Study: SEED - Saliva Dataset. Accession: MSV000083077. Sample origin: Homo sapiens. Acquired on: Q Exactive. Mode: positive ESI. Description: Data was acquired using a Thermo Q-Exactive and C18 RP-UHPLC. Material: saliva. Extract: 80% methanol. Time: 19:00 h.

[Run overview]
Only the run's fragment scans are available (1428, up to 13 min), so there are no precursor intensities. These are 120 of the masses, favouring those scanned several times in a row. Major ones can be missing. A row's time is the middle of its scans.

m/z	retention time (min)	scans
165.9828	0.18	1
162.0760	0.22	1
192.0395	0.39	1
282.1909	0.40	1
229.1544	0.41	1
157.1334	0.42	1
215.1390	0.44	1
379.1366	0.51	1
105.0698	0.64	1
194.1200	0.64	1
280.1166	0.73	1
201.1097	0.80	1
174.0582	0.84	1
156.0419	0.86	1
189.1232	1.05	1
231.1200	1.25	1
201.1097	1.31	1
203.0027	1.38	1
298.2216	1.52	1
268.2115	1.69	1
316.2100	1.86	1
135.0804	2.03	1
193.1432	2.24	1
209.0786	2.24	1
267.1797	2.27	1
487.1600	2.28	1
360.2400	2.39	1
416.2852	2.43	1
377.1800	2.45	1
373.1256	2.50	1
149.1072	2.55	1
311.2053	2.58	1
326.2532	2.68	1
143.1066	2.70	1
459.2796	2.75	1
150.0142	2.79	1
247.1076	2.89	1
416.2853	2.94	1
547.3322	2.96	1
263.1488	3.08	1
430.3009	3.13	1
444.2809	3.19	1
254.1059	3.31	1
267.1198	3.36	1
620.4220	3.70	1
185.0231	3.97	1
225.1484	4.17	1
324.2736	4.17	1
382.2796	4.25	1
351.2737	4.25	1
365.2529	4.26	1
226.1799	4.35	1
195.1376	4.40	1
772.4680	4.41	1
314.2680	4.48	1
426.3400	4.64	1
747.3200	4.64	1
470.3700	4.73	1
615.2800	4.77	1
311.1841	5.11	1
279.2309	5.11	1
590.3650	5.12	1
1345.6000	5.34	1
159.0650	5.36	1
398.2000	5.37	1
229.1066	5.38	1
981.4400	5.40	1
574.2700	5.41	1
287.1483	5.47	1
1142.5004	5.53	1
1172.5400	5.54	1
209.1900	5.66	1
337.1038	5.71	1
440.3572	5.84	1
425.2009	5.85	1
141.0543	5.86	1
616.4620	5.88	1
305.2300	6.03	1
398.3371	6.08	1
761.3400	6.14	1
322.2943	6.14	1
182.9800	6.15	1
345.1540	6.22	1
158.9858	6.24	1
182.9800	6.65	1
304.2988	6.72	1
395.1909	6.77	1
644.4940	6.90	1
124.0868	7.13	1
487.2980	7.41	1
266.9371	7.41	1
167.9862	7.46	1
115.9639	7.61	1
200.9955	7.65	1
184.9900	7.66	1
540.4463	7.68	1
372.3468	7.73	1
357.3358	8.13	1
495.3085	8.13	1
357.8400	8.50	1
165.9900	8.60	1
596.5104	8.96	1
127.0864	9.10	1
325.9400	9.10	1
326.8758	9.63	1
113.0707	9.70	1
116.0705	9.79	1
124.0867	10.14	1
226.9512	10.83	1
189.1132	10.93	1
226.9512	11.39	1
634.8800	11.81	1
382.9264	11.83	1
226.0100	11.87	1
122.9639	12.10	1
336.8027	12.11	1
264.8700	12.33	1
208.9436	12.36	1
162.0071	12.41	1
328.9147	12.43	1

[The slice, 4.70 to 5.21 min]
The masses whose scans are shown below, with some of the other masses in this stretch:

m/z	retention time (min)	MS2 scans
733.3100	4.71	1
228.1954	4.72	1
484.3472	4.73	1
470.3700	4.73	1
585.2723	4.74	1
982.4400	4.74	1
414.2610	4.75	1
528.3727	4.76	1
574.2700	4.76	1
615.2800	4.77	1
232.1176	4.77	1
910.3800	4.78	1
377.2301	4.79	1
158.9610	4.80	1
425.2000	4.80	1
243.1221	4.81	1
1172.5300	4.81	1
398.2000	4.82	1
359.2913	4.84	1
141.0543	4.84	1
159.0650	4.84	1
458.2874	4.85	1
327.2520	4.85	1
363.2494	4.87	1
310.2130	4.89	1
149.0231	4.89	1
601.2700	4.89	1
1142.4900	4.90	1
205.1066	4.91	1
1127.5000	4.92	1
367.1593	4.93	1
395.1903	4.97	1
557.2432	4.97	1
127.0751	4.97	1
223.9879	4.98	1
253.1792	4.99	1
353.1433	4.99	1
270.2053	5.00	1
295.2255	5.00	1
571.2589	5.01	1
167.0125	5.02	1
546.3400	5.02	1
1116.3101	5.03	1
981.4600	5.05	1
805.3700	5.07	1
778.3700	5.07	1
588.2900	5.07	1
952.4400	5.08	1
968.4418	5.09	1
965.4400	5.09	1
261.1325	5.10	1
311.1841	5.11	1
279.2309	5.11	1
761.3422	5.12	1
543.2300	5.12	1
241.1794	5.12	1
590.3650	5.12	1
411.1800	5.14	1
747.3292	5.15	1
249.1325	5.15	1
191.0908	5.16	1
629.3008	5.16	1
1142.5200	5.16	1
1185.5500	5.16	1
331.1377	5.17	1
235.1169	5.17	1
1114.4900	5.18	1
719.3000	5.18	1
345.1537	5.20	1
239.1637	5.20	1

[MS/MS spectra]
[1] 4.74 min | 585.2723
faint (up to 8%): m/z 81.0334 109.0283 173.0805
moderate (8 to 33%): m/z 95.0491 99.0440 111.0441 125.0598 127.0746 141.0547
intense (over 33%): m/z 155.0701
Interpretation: C25H45O15+; most likely C25H44O15 as [M+H]+. No structure assigned. (p = 0.76).
Annotated peaks:
  m/z 81.0334 C5H5O+
  m/z 95.0491 C6H7O+
  m/z 99.0440 C5H7O2+
  m/z 109.0283 C6H5O2+
  m/z 111.0441 C6H7O2+
  m/z 125.0598 C7H9O2+
  m/z 127.0746 C7H11O2+
  m/z 141.0547 C7H9O3+
  m/z 155.0701 C8H11O3+
  m/z 173.0805 C8H13O4+

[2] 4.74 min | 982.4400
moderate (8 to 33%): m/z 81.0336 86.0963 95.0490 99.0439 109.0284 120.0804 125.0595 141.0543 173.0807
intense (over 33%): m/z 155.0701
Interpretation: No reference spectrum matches. No confident formula. Low-mass fragments fit 173.0807 C8H13O4+, 155.0701 C8H11O3+, 141.0543 C7H9O3+, 125.0595 C7H9O2+, 120.0804 C8H10N+, 109.0284 C6H5O2+, 99.0439 C5H7O2+, 95.0490 C6H7O+, 86.0963 C5H12N+, 81.0336 C5H5O+.

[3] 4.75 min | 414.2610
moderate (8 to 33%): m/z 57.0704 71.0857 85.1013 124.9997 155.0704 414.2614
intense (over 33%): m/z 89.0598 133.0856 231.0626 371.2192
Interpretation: Best ion formula, uncertain: C18H41NO7P+. (p = 0.83).
Annotated peaks:
  m/z 57.0704 C4H9+
  m/z 71.0857 C5H11+
  m/z 85.1013 C6H13+
  m/z 89.0598 C4H9O2+
  m/z 124.9997 C2H6O4P+
  m/z 133.0856 C6H13O3+
  m/z 155.0704 C8H11O3+
  m/z 231.0626 C6H16O7P+
  m/z 371.2192 C16H36O7P+ loss of C2H5N
  m/z 414.2614 precursor

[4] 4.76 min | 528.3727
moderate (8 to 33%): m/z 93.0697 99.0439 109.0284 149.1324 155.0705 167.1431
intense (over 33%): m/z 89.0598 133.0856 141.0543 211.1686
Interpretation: Best ion formula, uncertain: C25H54NO10+. This spectrum alone may not be enough to confirm it. (p = 0.54).
Annotated peaks:
  m/z 89.0598 C4H9O2+
  m/z 93.0697 C7H9+
  m/z 99.0439 C5H7O2+
  m/z 109.0284 C6H5O2+
  m/z 133.0856 C6H13O3+
  m/z 141.0543 C7H9O3+
  m/z 149.1324 C11H17+
  m/z 155.0705 C8H11O3+
  m/z 167.1431 C11H19O+
  m/z 211.1686 C13H23O2+

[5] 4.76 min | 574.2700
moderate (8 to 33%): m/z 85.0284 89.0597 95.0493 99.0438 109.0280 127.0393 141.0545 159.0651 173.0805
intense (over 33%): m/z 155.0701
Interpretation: C23H44NO15+; most likely C23H40O15 as [M+NH4]+. No structure assigned. (p = 0.80).
Annotated peaks:
  m/z 85.0284 C4H5O2+
  m/z 89.0597 C4H9O2+
  m/z 95.0493 C6H7O+
  m/z 99.0438 C5H7O2+
  m/z 109.0280 C6H5O2+
  m/z 127.0393 C6H7O3+
  m/z 141.0545 C7H9O3+
  m/z 155.0701 C8H11O3+
  m/z 159.0651 C7H11O4+
  m/z 173.0805 C8H13O4+

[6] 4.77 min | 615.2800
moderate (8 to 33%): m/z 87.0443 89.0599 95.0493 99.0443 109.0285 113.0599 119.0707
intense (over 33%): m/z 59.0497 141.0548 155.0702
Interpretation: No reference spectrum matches. Tentative formulas, best first: C33H43O11+ 0.61. The first would be C33H42O11 as [M+H]+. Under C33H43O11+: fragment formulas: 155.0702 C8H11O3+, 141.0548 C7H9O3+, 119.0707 C5H11O3+, 113.0599 C6H9O2+, 109.0285 C6H5O2+, 99.0443 C5H7O2+, 95.0493 C6H7O+, 89.0599 C4H9O2+, 87.0443 C4H7O2+, 59.0497 C3H7O+.

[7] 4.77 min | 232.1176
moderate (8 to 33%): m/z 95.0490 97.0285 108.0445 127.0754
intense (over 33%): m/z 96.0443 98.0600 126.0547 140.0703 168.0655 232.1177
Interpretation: Best ion formula, uncertain: C10H18NO5+. (p = 0.81).
Annotated peaks:
  m/z 95.0490 C6H7O+
  m/z 96.0443 C5H6NO+
  m/z 97.0285 C5H5O2+
  m/z 98.0600 C5H8NO+
  m/z 108.0445 C6H6NO+
  m/z 126.0547 C6H8NO2+
  m/z 127.0754 C7H11O2+
  m/z 140.0703 C7H10NO2+ loss of C3H8O3
  m/z 168.0655 C8H10NO3+
  m/z 232.1177 precursor

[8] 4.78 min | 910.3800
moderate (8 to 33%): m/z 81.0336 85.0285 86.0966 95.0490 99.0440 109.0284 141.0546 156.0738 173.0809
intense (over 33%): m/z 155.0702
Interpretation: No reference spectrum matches. No confident formula. Low-mass fragments fit 173.0809 C8H13O4+, 155.0702 C8H11O3+, 141.0546 C7H9O3+, 109.0284 C6H5O2+, 99.0440 C5H7O2+, 95.0490 C6H7O+, 86.0966 C5H12N+, 85.0285 C4H5O2+, 81.0336 C5H5O+.

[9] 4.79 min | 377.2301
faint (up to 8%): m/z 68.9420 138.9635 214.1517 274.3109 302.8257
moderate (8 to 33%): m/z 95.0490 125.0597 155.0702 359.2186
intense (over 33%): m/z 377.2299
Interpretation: Best ion formula, uncertain: C20H34NaO5+. (p = 0.66).
Annotated peaks:
  m/z 95.0490 C6H7O+
  m/z 125.0597 C7H9O2+
  m/z 138.9635 C3NaO5+
  m/z 155.0702 C8H11O3+
  m/z 359.2186 C20H32NaO4+ loss of H2O
  m/z 377.2299 precursor

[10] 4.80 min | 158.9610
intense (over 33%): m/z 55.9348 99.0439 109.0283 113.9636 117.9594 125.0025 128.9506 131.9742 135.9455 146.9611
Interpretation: Likely inorganic or metal-containing ion. (p = 0.80)

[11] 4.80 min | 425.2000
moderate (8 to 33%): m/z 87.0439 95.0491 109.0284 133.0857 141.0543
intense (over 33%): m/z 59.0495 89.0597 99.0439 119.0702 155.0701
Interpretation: Best ion formula, uncertain: C18H33O11+. (p = 0.71).
Annotated peaks:
  m/z 59.0495 C3H7O+
  m/z 87.0439 C4H7O2+
  m/z 89.0597 C4H9O2+
  m/z 95.0491 C6H7O+
  m/z 99.0439 C5H7O2+
  m/z 109.0284 C6H5O2+
  m/z 119.0702 C5H11O3+
  m/z 133.0857 C6H13O3+
  m/z 141.0543 C7H9O3+
  m/z 155.0701 C8H11O3+

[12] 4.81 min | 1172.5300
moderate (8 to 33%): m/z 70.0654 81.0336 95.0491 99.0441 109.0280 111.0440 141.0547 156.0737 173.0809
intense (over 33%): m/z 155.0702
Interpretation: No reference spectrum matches. No confident formula. Low-mass fragments fit 173.0809 C8H13O4+, 155.0702 C8H11O3+, 141.0547 C7H9O3+, 111.0440 C6H7O2+, 109.0280 C6H5O2+, 99.0441 C5H7O2+, 95.0491 C6H7O+, 81.0336 C5H5O+, 70.0654 C4H8N+.

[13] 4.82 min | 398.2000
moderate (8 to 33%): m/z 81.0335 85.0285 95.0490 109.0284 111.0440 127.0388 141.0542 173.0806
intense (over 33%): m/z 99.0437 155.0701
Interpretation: C16H32NO10+; most likely C16H28O10 as [M+NH4]+. No structure assigned. (p = 0.82).
Annotated peaks:
  m/z 81.0335 C5H5O+
  m/z 85.0285 C4H5O2+
  m/z 95.0490 C6H7O+
  m/z 99.0437 C5H7O2+
  m/z 109.0284 C6H5O2+
  m/z 111.0440 C6H7O2+
  m/z 127.0388 C6H7O3+
  m/z 141.0542 C7H9O3+
  m/z 155.0701 C8H11O3+
  m/z 173.0806 C8H13O4+

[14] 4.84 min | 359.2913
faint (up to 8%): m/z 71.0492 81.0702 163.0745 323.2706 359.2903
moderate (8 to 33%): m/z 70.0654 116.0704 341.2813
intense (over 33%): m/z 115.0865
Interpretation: Likely 3-hydroxytetradecanoyl ornithine, CCCCCCCCCCCC(O)CC(=O)NC(CCCN)C(=O)O or a close isomer (C19H38N2O4, [M+H]+). (p = 0.83).
Annotated peaks:
  m/z 70.0654 C4H8N+
  m/z 81.0702 C6H9+
  m/z 115.0865 C5H11N2O+
  m/z 116.0704 C5H10NO2+
  m/z 163.0745 C10H11O2+
  m/z 359.2903 precursor

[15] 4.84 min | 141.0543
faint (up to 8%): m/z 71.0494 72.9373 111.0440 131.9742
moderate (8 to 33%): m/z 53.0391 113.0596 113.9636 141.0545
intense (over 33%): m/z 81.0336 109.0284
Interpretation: C7H9O3+; most likely C7H8O3 as [M+H]+. No structure assigned. (p = 0.82).
Annotated peaks:
  m/z 53.0391 C4H5+ loss of C3H4O3
  m/z 71.0494 C4H7O+ loss of C3H2O2
  m/z 81.0336 C5H5O+ loss of C2H4O2
  m/z 109.0284 C6H5O2+ loss of CH4O
  m/z 111.0440 C6H7O2+ loss of CH2O
  m/z 113.0596 C6H9O2+ loss of CO
  m/z 141.0545 precursor

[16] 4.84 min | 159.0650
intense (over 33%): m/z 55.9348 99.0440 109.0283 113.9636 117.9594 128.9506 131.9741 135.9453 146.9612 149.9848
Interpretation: Best ion formula, uncertain: C7H11O4+. Some main peaks are unassigned, so the spectrum may be mixed.

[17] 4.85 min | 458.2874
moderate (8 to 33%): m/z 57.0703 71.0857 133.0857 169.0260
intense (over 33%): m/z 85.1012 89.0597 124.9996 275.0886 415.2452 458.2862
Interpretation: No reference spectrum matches. Tentative formulas, best first: C20H45NO8P+ 0.20. Low-mass fragments fit 133.0857 C6H13O3+, 89.0597 C4H9O2+, 85.1012 C6H13+, 71.0857 C5H11+, 57.0703 C4H9+.

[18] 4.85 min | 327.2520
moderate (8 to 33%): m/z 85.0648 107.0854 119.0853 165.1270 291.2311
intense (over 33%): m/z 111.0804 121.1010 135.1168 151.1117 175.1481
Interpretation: C19H35O4+; most likely C19H34O4 as [M+H]+. No structure assigned. (p = 0.74).
Annotated peaks:
  m/z 85.0648 C5H9O+
  m/z 107.0854 C8H11+
  m/z 111.0804 C7H11O+
  m/z 119.0853 C9H11+
  m/z 121.1010 C9H13+
  m/z 135.1168 C10H15+
  m/z 151.1117 C10H15O+
  m/z 165.1270 C11H17O+
  m/z 175.1481 C13H19+
  m/z 291.2311 C19H31O2+ loss of 2 H2O

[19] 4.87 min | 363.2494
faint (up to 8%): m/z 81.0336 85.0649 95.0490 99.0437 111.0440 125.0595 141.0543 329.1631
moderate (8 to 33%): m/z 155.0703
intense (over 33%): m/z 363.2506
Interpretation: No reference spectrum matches. Tentative formulas, best first: C17H35N2O6+ 0.09. Low-mass fragments fit 155.0703 C8H11O3+, 141.0543 C7H9O3+, 125.0595 C7H9O2+, 111.0440 C6H7O2+, 99.0437 C5H7O2+, 95.0490 C6H7O+, 85.0649 C5H9O+, 81.0336 C5H5O+.

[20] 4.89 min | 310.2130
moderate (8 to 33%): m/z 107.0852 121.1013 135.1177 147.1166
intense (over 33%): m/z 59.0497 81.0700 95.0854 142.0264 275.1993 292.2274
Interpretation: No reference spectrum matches. No confident formula. Low-mass fragments fit 147.1166 C11H15+, 121.1013 C9H13+, 107.0852 C8H11+, 95.0854 C7H11+, 81.0700 C6H9+, 59.0497 C3H7O+.

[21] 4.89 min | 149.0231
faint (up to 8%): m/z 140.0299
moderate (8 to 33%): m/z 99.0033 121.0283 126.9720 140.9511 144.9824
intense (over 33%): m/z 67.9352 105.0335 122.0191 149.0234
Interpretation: The ion is C8H5O3+. This scan alone may not settle the call.

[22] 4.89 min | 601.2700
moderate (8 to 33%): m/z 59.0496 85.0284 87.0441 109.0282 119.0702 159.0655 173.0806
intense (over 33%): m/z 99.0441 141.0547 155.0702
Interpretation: Best ion formula, uncertain: C25H45O16+. (p = 0.64).
Annotated peaks:
  m/z 59.0496 C3H7O+
  m/z 85.0284 C4H5O2+
  m/z 87.0441 C4H7O2+
  m/z 99.0441 C5H7O2+
  m/z 109.0282 C6H5O2+
  m/z 119.0702 C5H11O3+
  m/z 141.0547 C7H9O3+
  m/z 155.0702 C8H11O3+
  m/z 159.0655 C7H11O4+
  m/z 173.0806 C8H13O4+

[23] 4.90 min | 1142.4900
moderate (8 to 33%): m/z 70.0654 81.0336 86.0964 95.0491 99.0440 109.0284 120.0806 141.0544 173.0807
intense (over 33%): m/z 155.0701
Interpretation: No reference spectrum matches. No confident formula. Low-mass fragments fit 173.0807 C8H13O4+, 155.0701 C8H11O3+, 141.0544 C7H9O3+, 120.0806 C8H10N+, 109.0284 C6H5O2+, 99.0440 C5H7O2+, 95.0491 C6H7O+, 86.0964 C5H12N+, 81.0336 C5H5O+, 70.0654 C4H8N+.

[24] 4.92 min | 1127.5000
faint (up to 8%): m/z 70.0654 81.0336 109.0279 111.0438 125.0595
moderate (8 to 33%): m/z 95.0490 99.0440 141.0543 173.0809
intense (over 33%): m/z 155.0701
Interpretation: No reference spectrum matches. No confident formula. Low-mass fragments fit 173.0809 C8H13O4+, 155.0701 C8H11O3+, 141.0543 C7H9O3+, 125.0595 C7H9O2+, 111.0438 C6H7O2+, 99.0440 C5H7O2+, 95.0490 C6H7O+, 81.0336 C5H5O+, 70.0654 C4H8N+.

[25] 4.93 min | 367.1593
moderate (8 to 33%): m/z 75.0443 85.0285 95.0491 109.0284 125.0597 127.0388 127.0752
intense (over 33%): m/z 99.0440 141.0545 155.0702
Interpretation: Best ion formula, uncertain: C15H27O10+. (p = 0.88).
Annotated peaks:
  m/z 75.0443 C3H7O2+
  m/z 85.0285 C4H5O2+
  m/z 95.0491 C6H7O+
  m/z 99.0440 C5H7O2+
  m/z 109.0284 C6H5O2+
  m/z 125.0597 C7H9O2+
  m/z 127.0388 C6H7O3+
  m/z 127.0752 C7H11O2+
  m/z 141.0545 C7H9O3+
  m/z 155.0702 C8H11O3+

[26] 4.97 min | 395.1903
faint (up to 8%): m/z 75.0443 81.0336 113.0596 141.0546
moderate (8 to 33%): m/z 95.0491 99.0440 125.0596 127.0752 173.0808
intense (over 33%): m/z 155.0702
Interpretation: C17H31O10+; most likely C17H30O10 as [M+H]+. No structure assigned. (p = 0.80).
Possible structures for C17H30O10 [M+H]+ (probability):
  COCC1OC(OC2C3COC(O3)C(OC)C2OC)C(OC)C(OC)C1O (in silico) 10%
  COCC1OC(OC2C3COC(O3)C(O)C2OC)C(OC)C(OC)C1OC (in silico) 3%
  COCC1OC(OC2C=C(OC)C(O)OC2CO)C(OC)C(OC)C1OC 3%
  COCC1OC(OC2C3COC(O3)C(OC)C2OC)C(O)C(OC)C1OC (in silico) 3%
  none of these 81%
Annotated peaks:
  m/z 75.0443 C3H7O2+
  m/z 81.0336 C5H5O+
  m/z 95.0491 C6H7O+
  m/z 99.0440 C5H7O2+
  m/z 113.0596 C6H9O2+
  m/z 125.0596 C7H9O2+
  m/z 127.0752 C7H11O2+
  m/z 141.0546 C7H9O3+
  m/z 155.0702 C8H11O3+
  m/z 173.0808 C8H13O4+

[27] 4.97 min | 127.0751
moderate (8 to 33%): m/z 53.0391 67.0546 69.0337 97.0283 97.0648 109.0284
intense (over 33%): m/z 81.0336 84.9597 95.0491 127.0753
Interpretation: C7H11O2+; most likely C7H10O2 as [M+H]+. No structure assigned. (p = 0.73).
Annotated peaks:
  m/z 53.0391 C4H5+ loss of C3H6O2
  m/z 67.0546 C5H7+ loss of C2H4O2
  m/z 69.0337 C4H5O+ loss of C3H6O
  m/z 81.0336 C5H5O+ loss of C2H6O
  m/z 95.0491 C6H7O+ loss of CH4O
  m/z 97.0283 C5H5O2+ loss of C2H6
  m/z 97.0648 C6H9O+ loss of CH2O
  m/z 127.0753 precursor

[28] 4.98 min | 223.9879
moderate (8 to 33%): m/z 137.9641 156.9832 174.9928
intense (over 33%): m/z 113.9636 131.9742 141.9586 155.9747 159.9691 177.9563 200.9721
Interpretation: Likely inorganic or metal-containing ion. (p = 0.80)

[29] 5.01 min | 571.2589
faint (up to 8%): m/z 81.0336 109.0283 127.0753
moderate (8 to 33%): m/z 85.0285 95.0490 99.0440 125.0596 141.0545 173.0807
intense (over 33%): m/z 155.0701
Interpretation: Best ion formula, uncertain: C24H43O15+. (p = 0.82).
Annotated peaks:
  m/z 81.0336 C5H5O+
  m/z 85.0285 C4H5O2+
  m/z 95.0490 C6H7O+
  m/z 99.0440 C5H7O2+
  m/z 109.0283 C6H5O2+
  m/z 125.0596 C7H9O2+
  m/z 127.0753 C7H11O2+
  m/z 141.0545 C7H9O3+
  m/z 155.0701 C8H11O3+
  m/z 173.0807 C8H13O4+

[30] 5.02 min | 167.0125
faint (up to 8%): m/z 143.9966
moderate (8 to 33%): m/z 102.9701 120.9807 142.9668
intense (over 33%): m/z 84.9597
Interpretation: Likely calcium adduct ion: CaC5H7N2O2+. (p = 0.86)

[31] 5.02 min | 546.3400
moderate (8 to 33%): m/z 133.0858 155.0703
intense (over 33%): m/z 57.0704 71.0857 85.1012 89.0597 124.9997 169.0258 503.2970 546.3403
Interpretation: Best ion formula, uncertain: C31H48NO7+. This spectrum alone may not be enough to confirm it.

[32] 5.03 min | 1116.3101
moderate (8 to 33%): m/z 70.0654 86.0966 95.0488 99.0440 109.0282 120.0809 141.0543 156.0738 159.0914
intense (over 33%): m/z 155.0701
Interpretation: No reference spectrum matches. No confident formula. Low-mass fragments fit 159.0914 C10H11N2+, 155.0701 C8H11O3+, 141.0543 C7H9O3+, 120.0809 C8H10N+, 109.0282 C6H5O2+, 99.0440 C5H7O2+, 95.0488 C6H7O+, 86.0966 C5H12N+, 70.0654 C4H8N+.

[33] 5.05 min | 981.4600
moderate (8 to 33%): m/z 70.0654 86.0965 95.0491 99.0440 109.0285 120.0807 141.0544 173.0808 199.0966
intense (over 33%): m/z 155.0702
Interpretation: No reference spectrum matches. No confident formula. Low-mass fragments fit 173.0808 C8H13O4+, 155.0702 C8H11O3+, 141.0544 C7H9O3+, 120.0807 C8H10N+, 109.0285 C6H5O2+, 99.0440 C5H7O2+, 95.0491 C6H7O+, 86.0965 C5H12N+, 70.0654 C4H8N+.

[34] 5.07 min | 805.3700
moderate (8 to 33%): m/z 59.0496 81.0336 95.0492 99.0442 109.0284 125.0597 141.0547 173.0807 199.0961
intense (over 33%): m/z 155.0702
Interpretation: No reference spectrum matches. No confident formula. Low-mass fragments fit 173.0807 C8H13O4+, 155.0702 C8H11O3+, 141.0547 C7H9O3+, 125.0597 C7H9O2+, 109.0284 C6H5O2+, 99.0442 C5H7O2+, 95.0492 C6H7O+, 81.0336 C5H5O+, 59.0496 C3H7O+.

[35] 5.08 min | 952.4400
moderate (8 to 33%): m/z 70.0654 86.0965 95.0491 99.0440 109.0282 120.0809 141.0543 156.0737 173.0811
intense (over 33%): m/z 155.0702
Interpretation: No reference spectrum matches. No confident formula. Low-mass fragments fit 173.0811 C8H13O4+, 155.0702 C8H11O3+, 141.0543 C7H9O3+, 120.0809 C8H10N+, 109.0282 C6H5O2+, 99.0440 C5H7O2+, 95.0491 C6H7O+, 86.0965 C5H12N+, 70.0654 C4H8N+.

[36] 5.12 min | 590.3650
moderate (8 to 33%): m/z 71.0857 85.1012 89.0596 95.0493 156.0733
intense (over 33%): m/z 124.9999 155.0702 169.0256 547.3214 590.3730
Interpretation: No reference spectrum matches. No confident formula. Low-mass fragments fit 155.0702 C8H11O3+, 95.0493 C6H7O+, 89.0596 C4H9O2+, 85.1012 C6H13+, 71.0857 C5H11+.

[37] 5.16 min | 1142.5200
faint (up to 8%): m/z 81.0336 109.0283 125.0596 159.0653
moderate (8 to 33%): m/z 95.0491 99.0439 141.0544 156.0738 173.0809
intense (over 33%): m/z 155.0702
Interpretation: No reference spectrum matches. No confident formula. Low-mass fragments fit 173.0809 C8H13O4+, 159.0653 C7H11O4+, 155.0702 C8H11O3+, 141.0544 C7H9O3+, 125.0596 C7H9O2+, 109.0283 C6H5O2+, 99.0439 C5H7O2+, 95.0491 C6H7O+, 81.0336 C5H5O+.

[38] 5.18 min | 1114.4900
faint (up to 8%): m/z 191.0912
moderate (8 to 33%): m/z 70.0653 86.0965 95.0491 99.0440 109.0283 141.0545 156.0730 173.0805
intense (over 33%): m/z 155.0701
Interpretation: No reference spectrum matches. No confident formula. Low-mass fragments fit 155.0701 C8H11O3+, 141.0545 C7H9O3+, 109.0283 C6H5O2+, 99.0440 C5H7O2+, 95.0491 C6H7O+, 86.0965 C5H12N+, 70.0653 C4H8N+.

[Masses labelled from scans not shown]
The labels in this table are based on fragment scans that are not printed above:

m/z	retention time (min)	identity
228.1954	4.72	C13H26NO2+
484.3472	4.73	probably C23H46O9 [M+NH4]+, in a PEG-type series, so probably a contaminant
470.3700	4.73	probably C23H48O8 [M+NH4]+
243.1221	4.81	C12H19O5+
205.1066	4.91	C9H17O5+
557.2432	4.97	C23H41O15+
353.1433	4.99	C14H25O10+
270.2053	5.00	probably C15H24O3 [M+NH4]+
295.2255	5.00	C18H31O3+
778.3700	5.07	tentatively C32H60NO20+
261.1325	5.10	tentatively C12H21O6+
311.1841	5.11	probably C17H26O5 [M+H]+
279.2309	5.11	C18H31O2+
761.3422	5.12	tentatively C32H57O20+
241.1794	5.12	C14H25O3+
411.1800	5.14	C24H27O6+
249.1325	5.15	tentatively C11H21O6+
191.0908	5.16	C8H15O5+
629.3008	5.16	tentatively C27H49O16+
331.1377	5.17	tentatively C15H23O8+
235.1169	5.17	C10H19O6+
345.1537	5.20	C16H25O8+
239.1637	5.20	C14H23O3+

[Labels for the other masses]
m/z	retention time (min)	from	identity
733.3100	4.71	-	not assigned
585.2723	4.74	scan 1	probably C25H44O15 [M+H]+
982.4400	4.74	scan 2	not assigned
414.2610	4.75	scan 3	tentatively C18H41NO7P+
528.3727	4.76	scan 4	tentatively C25H54NO10+, in a PEG-type series, so probably a contaminant
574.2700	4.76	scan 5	probably C23H40O15 [M+NH4]+
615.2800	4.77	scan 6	not assigned
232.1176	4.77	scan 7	tentatively C10H18NO5+
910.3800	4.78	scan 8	not assigned
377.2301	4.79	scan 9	tentatively C20H34NaO5+
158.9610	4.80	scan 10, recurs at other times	probably an inorganic or metal-containing ion (perhaps background, or a peak's tail)
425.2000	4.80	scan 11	tentatively C18H33O11+
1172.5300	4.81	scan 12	not assigned
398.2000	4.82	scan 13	probably C16H28O10 [M+NH4]+
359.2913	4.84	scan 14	likely 3-hydroxytetradecanoyl ornithine or an isomer, C19H38N2O4 [M+H]+
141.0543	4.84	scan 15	probably C7H8O3 [M+H]+
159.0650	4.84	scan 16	tentatively C7H11O4+ (the spectrum may be mixed)
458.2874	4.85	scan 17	not assigned
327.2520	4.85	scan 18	probably C19H34O4 [M+H]+
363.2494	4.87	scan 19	not assigned
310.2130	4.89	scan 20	not assigned
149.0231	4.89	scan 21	probably C8H5O3+
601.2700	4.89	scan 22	tentatively C25H45O16+
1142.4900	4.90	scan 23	not assigned
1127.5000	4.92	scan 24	not assigned
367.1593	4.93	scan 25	tentatively C15H27O10+
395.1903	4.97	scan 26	probably C17H30O10 [M+H]+
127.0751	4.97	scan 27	probably C7H10O2 [M+H]+
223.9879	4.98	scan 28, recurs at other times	probably an inorganic or metal-containing ion (perhaps background, or a peak's tail)
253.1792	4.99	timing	probably [M+H]+ of the molecule that gives 270.2053 (C15H24O3)
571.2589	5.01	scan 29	tentatively C24H43O15+
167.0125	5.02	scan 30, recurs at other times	probably a calcium adduct ion (perhaps background, or a peak's tail)
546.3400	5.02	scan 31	tentatively C31H48NO7+
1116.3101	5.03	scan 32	not assigned
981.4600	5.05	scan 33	not assigned
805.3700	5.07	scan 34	not assigned
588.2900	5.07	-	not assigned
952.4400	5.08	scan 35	not assigned
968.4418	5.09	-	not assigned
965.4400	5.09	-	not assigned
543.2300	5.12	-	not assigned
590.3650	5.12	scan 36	not assigned
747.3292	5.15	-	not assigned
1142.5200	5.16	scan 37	not assigned
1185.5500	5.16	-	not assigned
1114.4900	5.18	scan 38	not assigned
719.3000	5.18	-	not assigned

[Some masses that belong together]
- At 5.00 min, 2 masses probably come from one molecule, C15H24O3: 270.2053 [M+NH4]+ and 253.1792 [M+H]+.